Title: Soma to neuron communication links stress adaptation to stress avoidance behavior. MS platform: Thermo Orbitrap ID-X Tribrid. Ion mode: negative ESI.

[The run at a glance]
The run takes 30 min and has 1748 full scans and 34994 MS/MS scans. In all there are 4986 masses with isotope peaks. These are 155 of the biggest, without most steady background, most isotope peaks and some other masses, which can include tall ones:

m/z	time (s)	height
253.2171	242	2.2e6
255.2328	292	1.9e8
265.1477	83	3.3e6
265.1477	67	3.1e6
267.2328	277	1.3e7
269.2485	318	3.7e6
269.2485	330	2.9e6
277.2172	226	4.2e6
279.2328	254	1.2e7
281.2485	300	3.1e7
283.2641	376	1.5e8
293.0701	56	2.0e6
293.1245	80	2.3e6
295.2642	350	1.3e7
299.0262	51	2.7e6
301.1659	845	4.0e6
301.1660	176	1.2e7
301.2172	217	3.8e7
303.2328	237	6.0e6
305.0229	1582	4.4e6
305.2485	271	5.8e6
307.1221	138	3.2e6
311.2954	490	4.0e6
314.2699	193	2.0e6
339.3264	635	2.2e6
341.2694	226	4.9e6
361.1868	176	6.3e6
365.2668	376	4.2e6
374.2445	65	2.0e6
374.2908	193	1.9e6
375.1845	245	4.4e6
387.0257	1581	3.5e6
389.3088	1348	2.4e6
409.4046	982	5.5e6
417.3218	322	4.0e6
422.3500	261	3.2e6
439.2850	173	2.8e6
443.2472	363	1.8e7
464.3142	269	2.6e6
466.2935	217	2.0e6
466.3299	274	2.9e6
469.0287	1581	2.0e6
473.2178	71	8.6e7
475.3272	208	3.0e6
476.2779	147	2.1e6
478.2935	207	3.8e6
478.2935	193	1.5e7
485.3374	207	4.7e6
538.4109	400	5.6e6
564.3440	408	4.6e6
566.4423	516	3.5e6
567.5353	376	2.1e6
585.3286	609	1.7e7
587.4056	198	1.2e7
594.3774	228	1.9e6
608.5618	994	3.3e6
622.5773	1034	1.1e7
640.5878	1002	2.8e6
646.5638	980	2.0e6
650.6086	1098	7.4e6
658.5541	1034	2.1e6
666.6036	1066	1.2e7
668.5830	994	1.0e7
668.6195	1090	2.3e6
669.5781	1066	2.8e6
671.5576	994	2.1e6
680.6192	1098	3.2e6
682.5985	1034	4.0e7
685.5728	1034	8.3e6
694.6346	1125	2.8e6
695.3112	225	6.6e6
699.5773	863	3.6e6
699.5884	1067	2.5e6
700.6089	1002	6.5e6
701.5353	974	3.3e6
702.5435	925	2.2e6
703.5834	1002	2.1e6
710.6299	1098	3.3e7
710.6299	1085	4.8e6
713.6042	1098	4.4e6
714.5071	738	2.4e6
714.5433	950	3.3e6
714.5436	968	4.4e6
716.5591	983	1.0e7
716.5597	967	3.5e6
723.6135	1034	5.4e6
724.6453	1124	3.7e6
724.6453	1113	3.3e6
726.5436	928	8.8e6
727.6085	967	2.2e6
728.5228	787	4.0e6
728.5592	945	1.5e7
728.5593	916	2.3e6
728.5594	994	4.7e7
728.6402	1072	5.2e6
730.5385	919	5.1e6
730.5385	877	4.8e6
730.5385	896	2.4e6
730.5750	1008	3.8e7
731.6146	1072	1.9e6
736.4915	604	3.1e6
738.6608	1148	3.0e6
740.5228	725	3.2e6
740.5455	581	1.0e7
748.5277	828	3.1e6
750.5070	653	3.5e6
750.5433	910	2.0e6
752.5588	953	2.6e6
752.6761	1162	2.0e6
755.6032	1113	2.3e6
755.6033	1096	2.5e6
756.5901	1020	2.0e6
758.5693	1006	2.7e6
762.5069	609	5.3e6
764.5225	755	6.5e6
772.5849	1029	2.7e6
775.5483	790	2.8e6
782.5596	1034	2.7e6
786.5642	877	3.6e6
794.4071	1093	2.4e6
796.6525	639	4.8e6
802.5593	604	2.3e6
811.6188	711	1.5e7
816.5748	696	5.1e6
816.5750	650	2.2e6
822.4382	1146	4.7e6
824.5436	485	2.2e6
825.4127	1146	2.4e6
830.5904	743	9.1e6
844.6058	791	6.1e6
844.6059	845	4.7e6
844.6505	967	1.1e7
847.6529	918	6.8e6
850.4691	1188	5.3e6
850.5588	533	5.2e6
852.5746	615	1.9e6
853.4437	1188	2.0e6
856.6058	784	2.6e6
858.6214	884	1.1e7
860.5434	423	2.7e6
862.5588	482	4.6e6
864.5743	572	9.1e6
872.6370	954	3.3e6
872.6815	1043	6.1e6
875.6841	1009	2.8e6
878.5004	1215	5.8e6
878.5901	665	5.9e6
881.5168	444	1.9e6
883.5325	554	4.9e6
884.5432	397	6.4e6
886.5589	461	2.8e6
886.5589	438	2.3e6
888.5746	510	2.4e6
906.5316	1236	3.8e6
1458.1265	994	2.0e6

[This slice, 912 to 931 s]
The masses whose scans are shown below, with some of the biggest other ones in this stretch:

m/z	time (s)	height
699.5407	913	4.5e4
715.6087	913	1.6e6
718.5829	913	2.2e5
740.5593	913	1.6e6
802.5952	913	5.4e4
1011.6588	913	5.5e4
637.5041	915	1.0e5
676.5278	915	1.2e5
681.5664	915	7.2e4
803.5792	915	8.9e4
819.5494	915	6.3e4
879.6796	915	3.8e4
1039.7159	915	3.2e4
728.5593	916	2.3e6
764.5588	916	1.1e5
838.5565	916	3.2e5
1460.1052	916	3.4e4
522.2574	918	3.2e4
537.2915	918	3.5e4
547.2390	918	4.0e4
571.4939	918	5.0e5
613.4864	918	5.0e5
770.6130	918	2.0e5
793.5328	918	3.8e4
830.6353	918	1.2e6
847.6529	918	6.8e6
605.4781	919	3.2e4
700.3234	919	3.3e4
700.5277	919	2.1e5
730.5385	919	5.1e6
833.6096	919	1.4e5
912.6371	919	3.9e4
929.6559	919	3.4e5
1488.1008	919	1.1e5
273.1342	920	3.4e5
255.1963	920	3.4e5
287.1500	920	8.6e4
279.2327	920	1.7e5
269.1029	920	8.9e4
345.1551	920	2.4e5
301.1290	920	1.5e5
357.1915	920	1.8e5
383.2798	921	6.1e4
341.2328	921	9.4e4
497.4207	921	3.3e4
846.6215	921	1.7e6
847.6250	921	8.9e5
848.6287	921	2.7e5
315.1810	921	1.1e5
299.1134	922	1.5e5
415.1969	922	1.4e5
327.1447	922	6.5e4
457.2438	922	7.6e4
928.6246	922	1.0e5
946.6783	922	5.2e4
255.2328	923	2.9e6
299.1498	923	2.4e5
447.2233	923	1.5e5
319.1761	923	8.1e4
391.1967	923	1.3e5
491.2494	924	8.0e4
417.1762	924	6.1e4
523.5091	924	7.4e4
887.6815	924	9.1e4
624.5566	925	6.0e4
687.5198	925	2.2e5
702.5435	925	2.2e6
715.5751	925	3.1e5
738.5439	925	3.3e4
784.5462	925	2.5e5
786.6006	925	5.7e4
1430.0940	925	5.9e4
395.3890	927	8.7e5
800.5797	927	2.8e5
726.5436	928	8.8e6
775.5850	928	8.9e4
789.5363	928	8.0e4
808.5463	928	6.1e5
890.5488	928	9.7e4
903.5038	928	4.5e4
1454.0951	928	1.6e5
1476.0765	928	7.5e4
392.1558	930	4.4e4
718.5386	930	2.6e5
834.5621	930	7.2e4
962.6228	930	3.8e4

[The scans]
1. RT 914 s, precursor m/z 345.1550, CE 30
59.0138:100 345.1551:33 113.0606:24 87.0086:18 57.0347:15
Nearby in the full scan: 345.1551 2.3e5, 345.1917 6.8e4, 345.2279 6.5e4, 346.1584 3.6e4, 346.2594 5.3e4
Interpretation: The ion is C16H25O8-. Confidence 0.97.
Assigned peaks: 345.1551 C16H25O8- precursor; 113.0606 C6H9O2-; 87.0086 C3H3O3-; 59.0138 C2H3O2-; 57.0347 C3H5O-

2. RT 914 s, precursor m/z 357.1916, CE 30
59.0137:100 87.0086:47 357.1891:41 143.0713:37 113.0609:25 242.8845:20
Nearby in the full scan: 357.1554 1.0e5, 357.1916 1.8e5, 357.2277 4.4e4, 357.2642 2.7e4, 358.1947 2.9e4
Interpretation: The ion is C18H29O7-. Confidence 0.99.
Assigned peaks: 357.1891 C18H29O7- precursor; 143.0713 C7H11O3-; 113.0609 C6H9O2-; 87.0086 C3H3O3-; 59.0137 C2H3O2-

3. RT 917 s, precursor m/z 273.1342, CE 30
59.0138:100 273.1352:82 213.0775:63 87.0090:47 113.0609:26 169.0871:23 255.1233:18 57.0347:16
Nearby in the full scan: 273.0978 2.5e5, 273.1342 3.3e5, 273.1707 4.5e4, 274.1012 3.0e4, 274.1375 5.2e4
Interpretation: The ion is C13H21O6-. Confidence 1.00.
Assigned peaks: 273.1352 C13H21O6- precursor; 255.1233 C13H19O5- (loss of H2O); 213.0775 C10H13O5- (loss of C3H8O); 169.0871 C9H13O3- (loss of C4H8O3); 113.0609 C6H9O2- (loss of C7H12O4); 87.0090 C3H3O3- (loss of C10H18O3); 59.0138 C2H3O2-; 57.0347 C3H5O-

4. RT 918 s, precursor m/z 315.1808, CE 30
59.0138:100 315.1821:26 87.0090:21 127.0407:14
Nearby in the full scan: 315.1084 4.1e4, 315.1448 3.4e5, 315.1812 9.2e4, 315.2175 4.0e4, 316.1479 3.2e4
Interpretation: The ion is C16H27O6-. Confidence 0.99.
Assigned peaks: 315.1821 C16H27O6- precursor; 127.0407 C6H7O3- (loss of C10H20O3); 87.0090 C3H3O3-; 59.0138 C2H3O2-

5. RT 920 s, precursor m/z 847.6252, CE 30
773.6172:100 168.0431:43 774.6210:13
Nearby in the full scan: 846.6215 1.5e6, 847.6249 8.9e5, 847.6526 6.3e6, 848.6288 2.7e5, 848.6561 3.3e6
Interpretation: Best ion formula, uncertain: C46H89NO10P-. The selected precursor is its M+1 isotope peak. The spectrum may be mixed.

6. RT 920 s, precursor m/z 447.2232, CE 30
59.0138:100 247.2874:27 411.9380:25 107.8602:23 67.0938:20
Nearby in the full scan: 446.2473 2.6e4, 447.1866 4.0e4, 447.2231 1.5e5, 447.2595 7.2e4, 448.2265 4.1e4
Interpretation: Best ion formula, uncertain: C21H35O10-. A better scan would help confirm this. Confidence 0.88.
Assigned peaks: 59.0138 C2H3O2-

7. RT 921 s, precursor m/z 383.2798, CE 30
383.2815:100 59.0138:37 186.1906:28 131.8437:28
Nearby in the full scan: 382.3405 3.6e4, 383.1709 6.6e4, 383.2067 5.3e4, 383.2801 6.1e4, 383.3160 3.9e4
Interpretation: Best ion formula, uncertain: C22H39O5-. The spectrum may be mixed.

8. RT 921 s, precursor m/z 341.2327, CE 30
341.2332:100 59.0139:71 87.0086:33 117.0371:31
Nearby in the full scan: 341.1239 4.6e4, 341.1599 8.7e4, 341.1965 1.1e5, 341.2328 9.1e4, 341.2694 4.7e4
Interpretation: Best ion formula, uncertain: C19H33O5-. Confidence 0.85. The spectrum may be mixed.
Assigned peaks: 341.2332 C19H33O5- precursor; 87.0086 C3H3O3-; 59.0139 C2H3O2-

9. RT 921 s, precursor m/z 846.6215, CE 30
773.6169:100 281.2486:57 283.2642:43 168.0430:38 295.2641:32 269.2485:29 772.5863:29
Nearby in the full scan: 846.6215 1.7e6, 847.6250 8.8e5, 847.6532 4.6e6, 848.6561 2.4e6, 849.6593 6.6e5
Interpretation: [M+CH3COO]- of PC 36:1, C44H86NO8P (rule-based lipid annotation).
Assigned peaks: 772.5863 C43H83NO8P- (loss of C3H6O2); 295.2641 C19H35O2-; 283.2642 C18H35O2-; 281.2486 C18H33O2-; 269.2485 C17H33O2-; 168.0430 C4H11NO4P-

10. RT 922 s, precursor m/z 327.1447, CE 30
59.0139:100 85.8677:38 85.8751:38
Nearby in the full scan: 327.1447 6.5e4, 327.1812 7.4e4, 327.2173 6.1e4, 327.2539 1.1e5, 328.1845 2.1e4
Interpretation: Best ion formula, uncertain: C16H23O7-. A better scan would help confirm this. Confidence 0.83. The spectrum may be mixed.
Assigned peaks: 59.0139 C2H3O2-

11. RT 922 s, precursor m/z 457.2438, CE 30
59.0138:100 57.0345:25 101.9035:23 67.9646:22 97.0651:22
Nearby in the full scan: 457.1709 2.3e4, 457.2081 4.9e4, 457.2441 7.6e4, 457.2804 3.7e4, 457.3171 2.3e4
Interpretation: Best ion formula, uncertain: C23H37O9-. Another ion of the same compound would help confirm this. Confidence 0.84. The spectrum may be mixed.
Assigned peaks: 97.0651 C6H9O-; 59.0138 C2H3O2-; 57.0345 C3H5O-

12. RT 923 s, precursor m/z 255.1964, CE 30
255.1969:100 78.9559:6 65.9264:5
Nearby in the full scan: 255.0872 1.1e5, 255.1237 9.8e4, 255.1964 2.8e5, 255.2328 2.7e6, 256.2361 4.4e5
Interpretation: The ion is C15H27O3-. A better scan would help confirm this. The spectrum may be mixed.

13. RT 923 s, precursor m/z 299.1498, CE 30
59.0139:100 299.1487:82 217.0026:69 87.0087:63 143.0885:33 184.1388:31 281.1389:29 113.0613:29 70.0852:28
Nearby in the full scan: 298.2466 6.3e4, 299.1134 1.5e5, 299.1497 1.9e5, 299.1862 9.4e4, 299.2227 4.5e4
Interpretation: Best ion formula, uncertain: C15H23O6-. A better scan would help confirm this. Confidence 0.83. The spectrum may be mixed.
Assigned peaks: 299.1487 C15H23O6- precursor; 281.1389 C15H21O5- (loss of H2O); 113.0613 C6H9O2- (loss of C9H14O4); 87.0087 C3H3O3-; 59.0139 C2H3O2-

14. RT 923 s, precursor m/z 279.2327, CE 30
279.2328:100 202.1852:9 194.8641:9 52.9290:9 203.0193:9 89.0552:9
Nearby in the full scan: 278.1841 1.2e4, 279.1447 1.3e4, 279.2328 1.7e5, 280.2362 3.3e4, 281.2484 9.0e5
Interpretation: The ion is C18H31O2-. May be an in-source fragment.

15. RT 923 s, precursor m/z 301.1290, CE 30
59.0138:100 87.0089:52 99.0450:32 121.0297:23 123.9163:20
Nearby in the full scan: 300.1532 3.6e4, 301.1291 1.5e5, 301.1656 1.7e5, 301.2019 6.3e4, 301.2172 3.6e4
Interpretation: Best ion formula, uncertain: C14H21O7-. Confidence 0.87. The spectrum may be mixed.
Assigned peaks: 121.0297 C7H5O2- (loss of C7H16O5); 99.0450 C5H7O2-; 87.0089 C3H3O3-; 59.0138 C2H3O2-

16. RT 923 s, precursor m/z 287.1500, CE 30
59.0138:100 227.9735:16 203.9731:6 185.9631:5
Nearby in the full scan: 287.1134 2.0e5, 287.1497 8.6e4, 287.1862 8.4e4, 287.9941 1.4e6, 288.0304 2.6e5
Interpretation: Best ion formula, uncertain: C14H23O6-. Confidence 0.57. The spectrum may be mixed.
Assigned peaks: 59.0138 C2H3O2-

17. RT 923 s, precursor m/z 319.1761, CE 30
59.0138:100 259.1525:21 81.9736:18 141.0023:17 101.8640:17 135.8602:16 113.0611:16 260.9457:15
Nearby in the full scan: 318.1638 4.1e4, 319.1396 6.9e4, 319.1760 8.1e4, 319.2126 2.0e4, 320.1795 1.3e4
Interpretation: Best ion formula, uncertain: C15H27O7-. Confidence 0.65. The spectrum may be mixed.
Assigned peaks: 113.0611 C6H9O2-; 59.0138 C2H3O2-

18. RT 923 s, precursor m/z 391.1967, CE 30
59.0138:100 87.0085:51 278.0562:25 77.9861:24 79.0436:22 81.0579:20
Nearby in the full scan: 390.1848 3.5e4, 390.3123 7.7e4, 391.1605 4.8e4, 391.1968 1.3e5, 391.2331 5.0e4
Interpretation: Best ion formula, uncertain: C18H31O9-. Confidence 0.70.
Assigned peaks: 87.0085 C3H3O3-; 59.0138 C2H3O2-

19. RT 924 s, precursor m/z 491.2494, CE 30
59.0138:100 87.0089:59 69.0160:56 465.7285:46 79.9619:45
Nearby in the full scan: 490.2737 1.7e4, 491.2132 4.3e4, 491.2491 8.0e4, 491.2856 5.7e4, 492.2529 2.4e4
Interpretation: Best ion formula, uncertain: C23H39O11-. Another ion of the same compound would help confirm this. Confidence 0.78. The spectrum may be mixed.
Assigned peaks: 87.0089 C3H3O3-; 59.0138 C2H3O2-

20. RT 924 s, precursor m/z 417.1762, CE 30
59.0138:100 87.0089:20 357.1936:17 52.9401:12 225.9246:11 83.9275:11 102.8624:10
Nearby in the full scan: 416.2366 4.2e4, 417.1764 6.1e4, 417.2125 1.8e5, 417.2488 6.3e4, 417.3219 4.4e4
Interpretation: Best ion formula, uncertain: C19H29O10-. A better scan would help confirm this. Confidence 0.83. The spectrum may be mixed.
Assigned peaks: 87.0089 C3H3O3-; 59.0138 C2H3O2-

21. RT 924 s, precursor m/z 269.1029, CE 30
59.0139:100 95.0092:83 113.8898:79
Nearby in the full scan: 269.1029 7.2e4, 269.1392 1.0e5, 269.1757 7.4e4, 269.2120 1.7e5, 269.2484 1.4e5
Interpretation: Best ion formula, uncertain: C13H17O6-. The spectrum may be mixed.

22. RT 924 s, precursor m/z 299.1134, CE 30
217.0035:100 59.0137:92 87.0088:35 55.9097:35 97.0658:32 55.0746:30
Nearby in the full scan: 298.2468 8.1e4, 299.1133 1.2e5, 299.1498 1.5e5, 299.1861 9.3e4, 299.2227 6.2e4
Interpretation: Best ion formula, uncertain: C14H19O7-. A better scan would help confirm this. The spectrum may be mixed.

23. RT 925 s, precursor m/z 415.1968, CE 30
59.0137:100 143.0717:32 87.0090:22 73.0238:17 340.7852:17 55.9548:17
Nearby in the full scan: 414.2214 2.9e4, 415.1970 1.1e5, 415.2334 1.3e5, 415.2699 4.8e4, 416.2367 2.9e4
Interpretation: Best ion formula, uncertain: C20H31O9-. Confidence 0.71. The spectrum may be mixed.
Assigned peaks: 143.0717 C7H11O3-; 87.0090 C3H3O3-; 59.0137 C2H3O2-

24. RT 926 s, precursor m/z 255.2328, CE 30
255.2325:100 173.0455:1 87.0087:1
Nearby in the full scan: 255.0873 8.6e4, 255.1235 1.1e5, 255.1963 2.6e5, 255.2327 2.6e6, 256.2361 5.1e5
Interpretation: The ion is C16H31O2-. May be an in-source fragment.

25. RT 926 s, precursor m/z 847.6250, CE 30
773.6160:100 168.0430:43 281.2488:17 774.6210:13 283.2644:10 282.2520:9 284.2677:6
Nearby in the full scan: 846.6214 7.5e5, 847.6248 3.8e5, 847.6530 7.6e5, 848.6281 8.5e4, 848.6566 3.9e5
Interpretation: Best ion formula, uncertain: C46H89NO10P-. The selected precursor is its M+1 isotope peak. The spectrum may be mixed.

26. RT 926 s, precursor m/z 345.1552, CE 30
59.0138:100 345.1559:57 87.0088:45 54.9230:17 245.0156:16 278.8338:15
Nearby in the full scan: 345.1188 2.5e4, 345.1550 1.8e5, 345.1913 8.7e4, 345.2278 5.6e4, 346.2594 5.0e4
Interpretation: Best ion formula, uncertain: C16H25O8-. Confidence 0.85.
Assigned peaks: 345.1559 C16H25O8- precursor; 87.0088 C3H3O3-; 59.0138 C2H3O2-

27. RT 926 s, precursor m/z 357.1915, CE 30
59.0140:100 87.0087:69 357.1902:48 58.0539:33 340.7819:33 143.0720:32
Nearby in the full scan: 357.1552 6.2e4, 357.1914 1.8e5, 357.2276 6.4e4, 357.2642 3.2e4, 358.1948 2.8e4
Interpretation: Best ion formula, uncertain: C18H29O7-. Confidence 0.77.
Assigned peaks: 357.1902 C18H29O7- precursor; 143.0720 C7H11O3-; 87.0087 C3H3O3-; 59.0140 C2H3O2-

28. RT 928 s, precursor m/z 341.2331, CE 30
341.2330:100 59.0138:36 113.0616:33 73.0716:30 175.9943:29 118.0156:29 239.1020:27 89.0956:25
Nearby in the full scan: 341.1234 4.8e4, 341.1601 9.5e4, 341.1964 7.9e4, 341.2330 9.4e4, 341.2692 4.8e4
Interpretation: Best ion formula, uncertain: C19H33O5-. A better scan would help confirm this. The spectrum may be mixed.

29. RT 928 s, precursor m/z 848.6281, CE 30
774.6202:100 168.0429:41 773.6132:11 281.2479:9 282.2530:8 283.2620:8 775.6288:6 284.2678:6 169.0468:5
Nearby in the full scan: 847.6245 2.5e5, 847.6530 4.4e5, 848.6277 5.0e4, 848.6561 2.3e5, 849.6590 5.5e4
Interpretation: Best ion formula, uncertain: C46H89NO10P-. The selected precursor is its M+2 isotope peak. The spectrum may be mixed.

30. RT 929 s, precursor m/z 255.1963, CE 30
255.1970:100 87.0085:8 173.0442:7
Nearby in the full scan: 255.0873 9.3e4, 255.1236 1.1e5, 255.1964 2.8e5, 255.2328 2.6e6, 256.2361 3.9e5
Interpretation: Best ion formula, uncertain: C15H27O3-. Confidence 0.59. The spectrum may be mixed.
Assigned peaks: 255.1970 C15H27O3- precursor; 87.0085 C3H3O3- (loss of C12H24)

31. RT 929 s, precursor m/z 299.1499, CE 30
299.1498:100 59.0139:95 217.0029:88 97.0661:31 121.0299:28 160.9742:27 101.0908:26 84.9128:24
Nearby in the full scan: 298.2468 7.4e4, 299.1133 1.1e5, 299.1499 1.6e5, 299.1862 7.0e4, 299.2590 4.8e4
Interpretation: Best ion formula, uncertain: C15H23O6-. A better scan would help confirm this. The spectrum may be mixed.

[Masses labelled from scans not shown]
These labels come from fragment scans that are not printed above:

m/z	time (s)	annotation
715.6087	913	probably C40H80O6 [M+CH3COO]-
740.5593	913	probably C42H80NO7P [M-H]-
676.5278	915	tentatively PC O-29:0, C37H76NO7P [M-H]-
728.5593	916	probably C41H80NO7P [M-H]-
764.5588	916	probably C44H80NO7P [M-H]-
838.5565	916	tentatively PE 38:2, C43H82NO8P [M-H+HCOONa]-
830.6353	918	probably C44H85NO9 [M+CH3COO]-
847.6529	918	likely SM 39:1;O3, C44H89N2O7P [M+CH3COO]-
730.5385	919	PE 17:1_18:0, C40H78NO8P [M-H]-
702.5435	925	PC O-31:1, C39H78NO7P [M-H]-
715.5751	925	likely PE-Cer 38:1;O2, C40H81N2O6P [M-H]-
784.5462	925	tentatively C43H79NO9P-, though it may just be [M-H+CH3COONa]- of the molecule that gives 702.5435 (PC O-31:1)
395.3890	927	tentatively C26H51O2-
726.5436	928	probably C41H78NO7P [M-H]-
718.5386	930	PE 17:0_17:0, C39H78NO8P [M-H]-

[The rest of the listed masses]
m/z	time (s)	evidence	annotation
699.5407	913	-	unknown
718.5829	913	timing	probably [M+NO3]- of the molecule that gives 715.6087 (C40H80O6)
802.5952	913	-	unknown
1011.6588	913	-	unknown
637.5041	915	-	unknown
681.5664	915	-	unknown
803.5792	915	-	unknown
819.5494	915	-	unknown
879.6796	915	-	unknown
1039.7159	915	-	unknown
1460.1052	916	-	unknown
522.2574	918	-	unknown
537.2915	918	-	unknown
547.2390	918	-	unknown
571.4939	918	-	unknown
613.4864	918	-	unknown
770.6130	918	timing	probably [M-H]- of the molecule that gives 830.6353 (C44H85NO9)
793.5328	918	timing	probably [M+NO3]- of the molecule that gives 730.5385 (PE 17:1_18:0)
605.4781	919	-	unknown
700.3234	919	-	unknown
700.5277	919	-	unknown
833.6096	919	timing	probably [M+NO3]- of the molecule that gives 830.6353 (C44H85NO9)
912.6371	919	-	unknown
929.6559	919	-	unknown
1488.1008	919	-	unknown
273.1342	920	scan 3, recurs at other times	C13H21O6- (perhaps background, or a peak's tail)
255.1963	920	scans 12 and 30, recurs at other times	probably C15H27O3- (the spectrum may be mixed) (perhaps background, or a peak's tail)
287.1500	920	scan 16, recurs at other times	tentatively C14H23O6- (the spectrum may be mixed) (perhaps background, or a peak's tail)
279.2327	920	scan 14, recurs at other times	probably C18H31O2- (perhaps background, or a peak's tail)
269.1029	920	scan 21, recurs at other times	tentatively C13H17O6- (the spectrum may be mixed) (perhaps background, or a peak's tail)
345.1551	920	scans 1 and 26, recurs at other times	C16H25O8- (perhaps background, or a peak's tail)
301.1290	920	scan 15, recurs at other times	tentatively C14H21O7- (the spectrum may be mixed) (perhaps background, or a peak's tail)
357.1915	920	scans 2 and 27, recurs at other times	C18H29O7- (perhaps background, or a peak's tail)
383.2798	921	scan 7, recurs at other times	tentatively C22H39O5- (the spectrum may be mixed) (perhaps background, or a peak's tail)
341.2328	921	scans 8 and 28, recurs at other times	tentatively C19H33O5- (the spectrum may be mixed) (perhaps background, or a peak's tail)
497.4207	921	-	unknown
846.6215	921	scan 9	PC 36:1, C44H86NO8P [M+CH3COO]-
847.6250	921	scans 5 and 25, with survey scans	probably an isotope peak of 846.6215
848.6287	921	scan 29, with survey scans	probably an isotope peak of 846.6215
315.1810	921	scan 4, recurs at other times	C16H27O6- (perhaps background, or a peak's tail)
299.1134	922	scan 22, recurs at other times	tentatively C14H19O7- (the spectrum may be mixed) (perhaps background, or a peak's tail)
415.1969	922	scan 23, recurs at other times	tentatively C20H31O9- (the spectrum may be mixed) (perhaps background, or a peak's tail)
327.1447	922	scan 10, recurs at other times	tentatively C16H23O7- (the spectrum may be mixed) (perhaps background, or a peak's tail)
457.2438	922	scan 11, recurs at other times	tentatively C23H37O9- (the spectrum may be mixed) (perhaps background, or a peak's tail)
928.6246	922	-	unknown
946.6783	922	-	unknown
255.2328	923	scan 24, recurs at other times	probably C16H31O2- (perhaps background, or a peak's tail)
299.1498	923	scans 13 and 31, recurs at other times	tentatively C15H23O6- (the spectrum may be mixed) (perhaps background, or a peak's tail)
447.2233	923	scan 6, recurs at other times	tentatively C21H35O10- (perhaps background, or a peak's tail)
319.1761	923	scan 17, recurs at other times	tentatively C15H27O7- (the spectrum may be mixed) (perhaps background, or a peak's tail)
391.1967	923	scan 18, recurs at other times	tentatively C18H31O9- (perhaps background, or a peak's tail)
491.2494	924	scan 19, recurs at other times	tentatively C23H39O11- (the spectrum may be mixed) (perhaps background, or a peak's tail)
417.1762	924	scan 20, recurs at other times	tentatively C19H29O10- (the spectrum may be mixed) (perhaps background, or a peak's tail)
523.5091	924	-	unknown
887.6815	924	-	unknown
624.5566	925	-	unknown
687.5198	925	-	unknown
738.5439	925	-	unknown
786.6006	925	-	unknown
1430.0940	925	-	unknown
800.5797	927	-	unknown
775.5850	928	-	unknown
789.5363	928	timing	probably [M+NO3]- of the molecule that gives 726.5436 (C41H78NO7P)
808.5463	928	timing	probably [M-H+CH3COONa]- of the molecule that gives 726.5436 (C41H78NO7P)
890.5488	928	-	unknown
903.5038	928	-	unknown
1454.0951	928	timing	probably [2M-H]- of the molecule that gives 726.5436 (C41H78NO7P)
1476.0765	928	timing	probably [2M+Na-2H]- of the molecule that gives 726.5436 (C41H78NO7P)
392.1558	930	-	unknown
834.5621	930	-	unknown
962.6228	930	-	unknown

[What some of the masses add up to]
- At 913 s, 2 masses probably come from one molecule, C40H80O6: 715.6087 [M+CH3COO]- and 718.5829 [M+NO3]-.
- At 918 s, 3 masses probably come from one molecule, C44H85NO9: 830.6353 [M+CH3COO]-, 770.6130 [M-H]- and 833.6096 [M+NO3]-.
- At 919 s, 2 masses probably come from one molecule, PE 17:1_18:0 (C40H78NO8P): 730.5385 [M-H]- and 793.5328 [M+NO3]-.
- At 928 s, 5 masses probably come from one molecule, C41H78NO7P: 726.5436 [M-H]-, 789.5363 [M+NO3]-, 808.5463 [M-H+CH3COONa]-, 1454.0951 [2M-H]- and 1476.0765 [2M+Na-2H]-.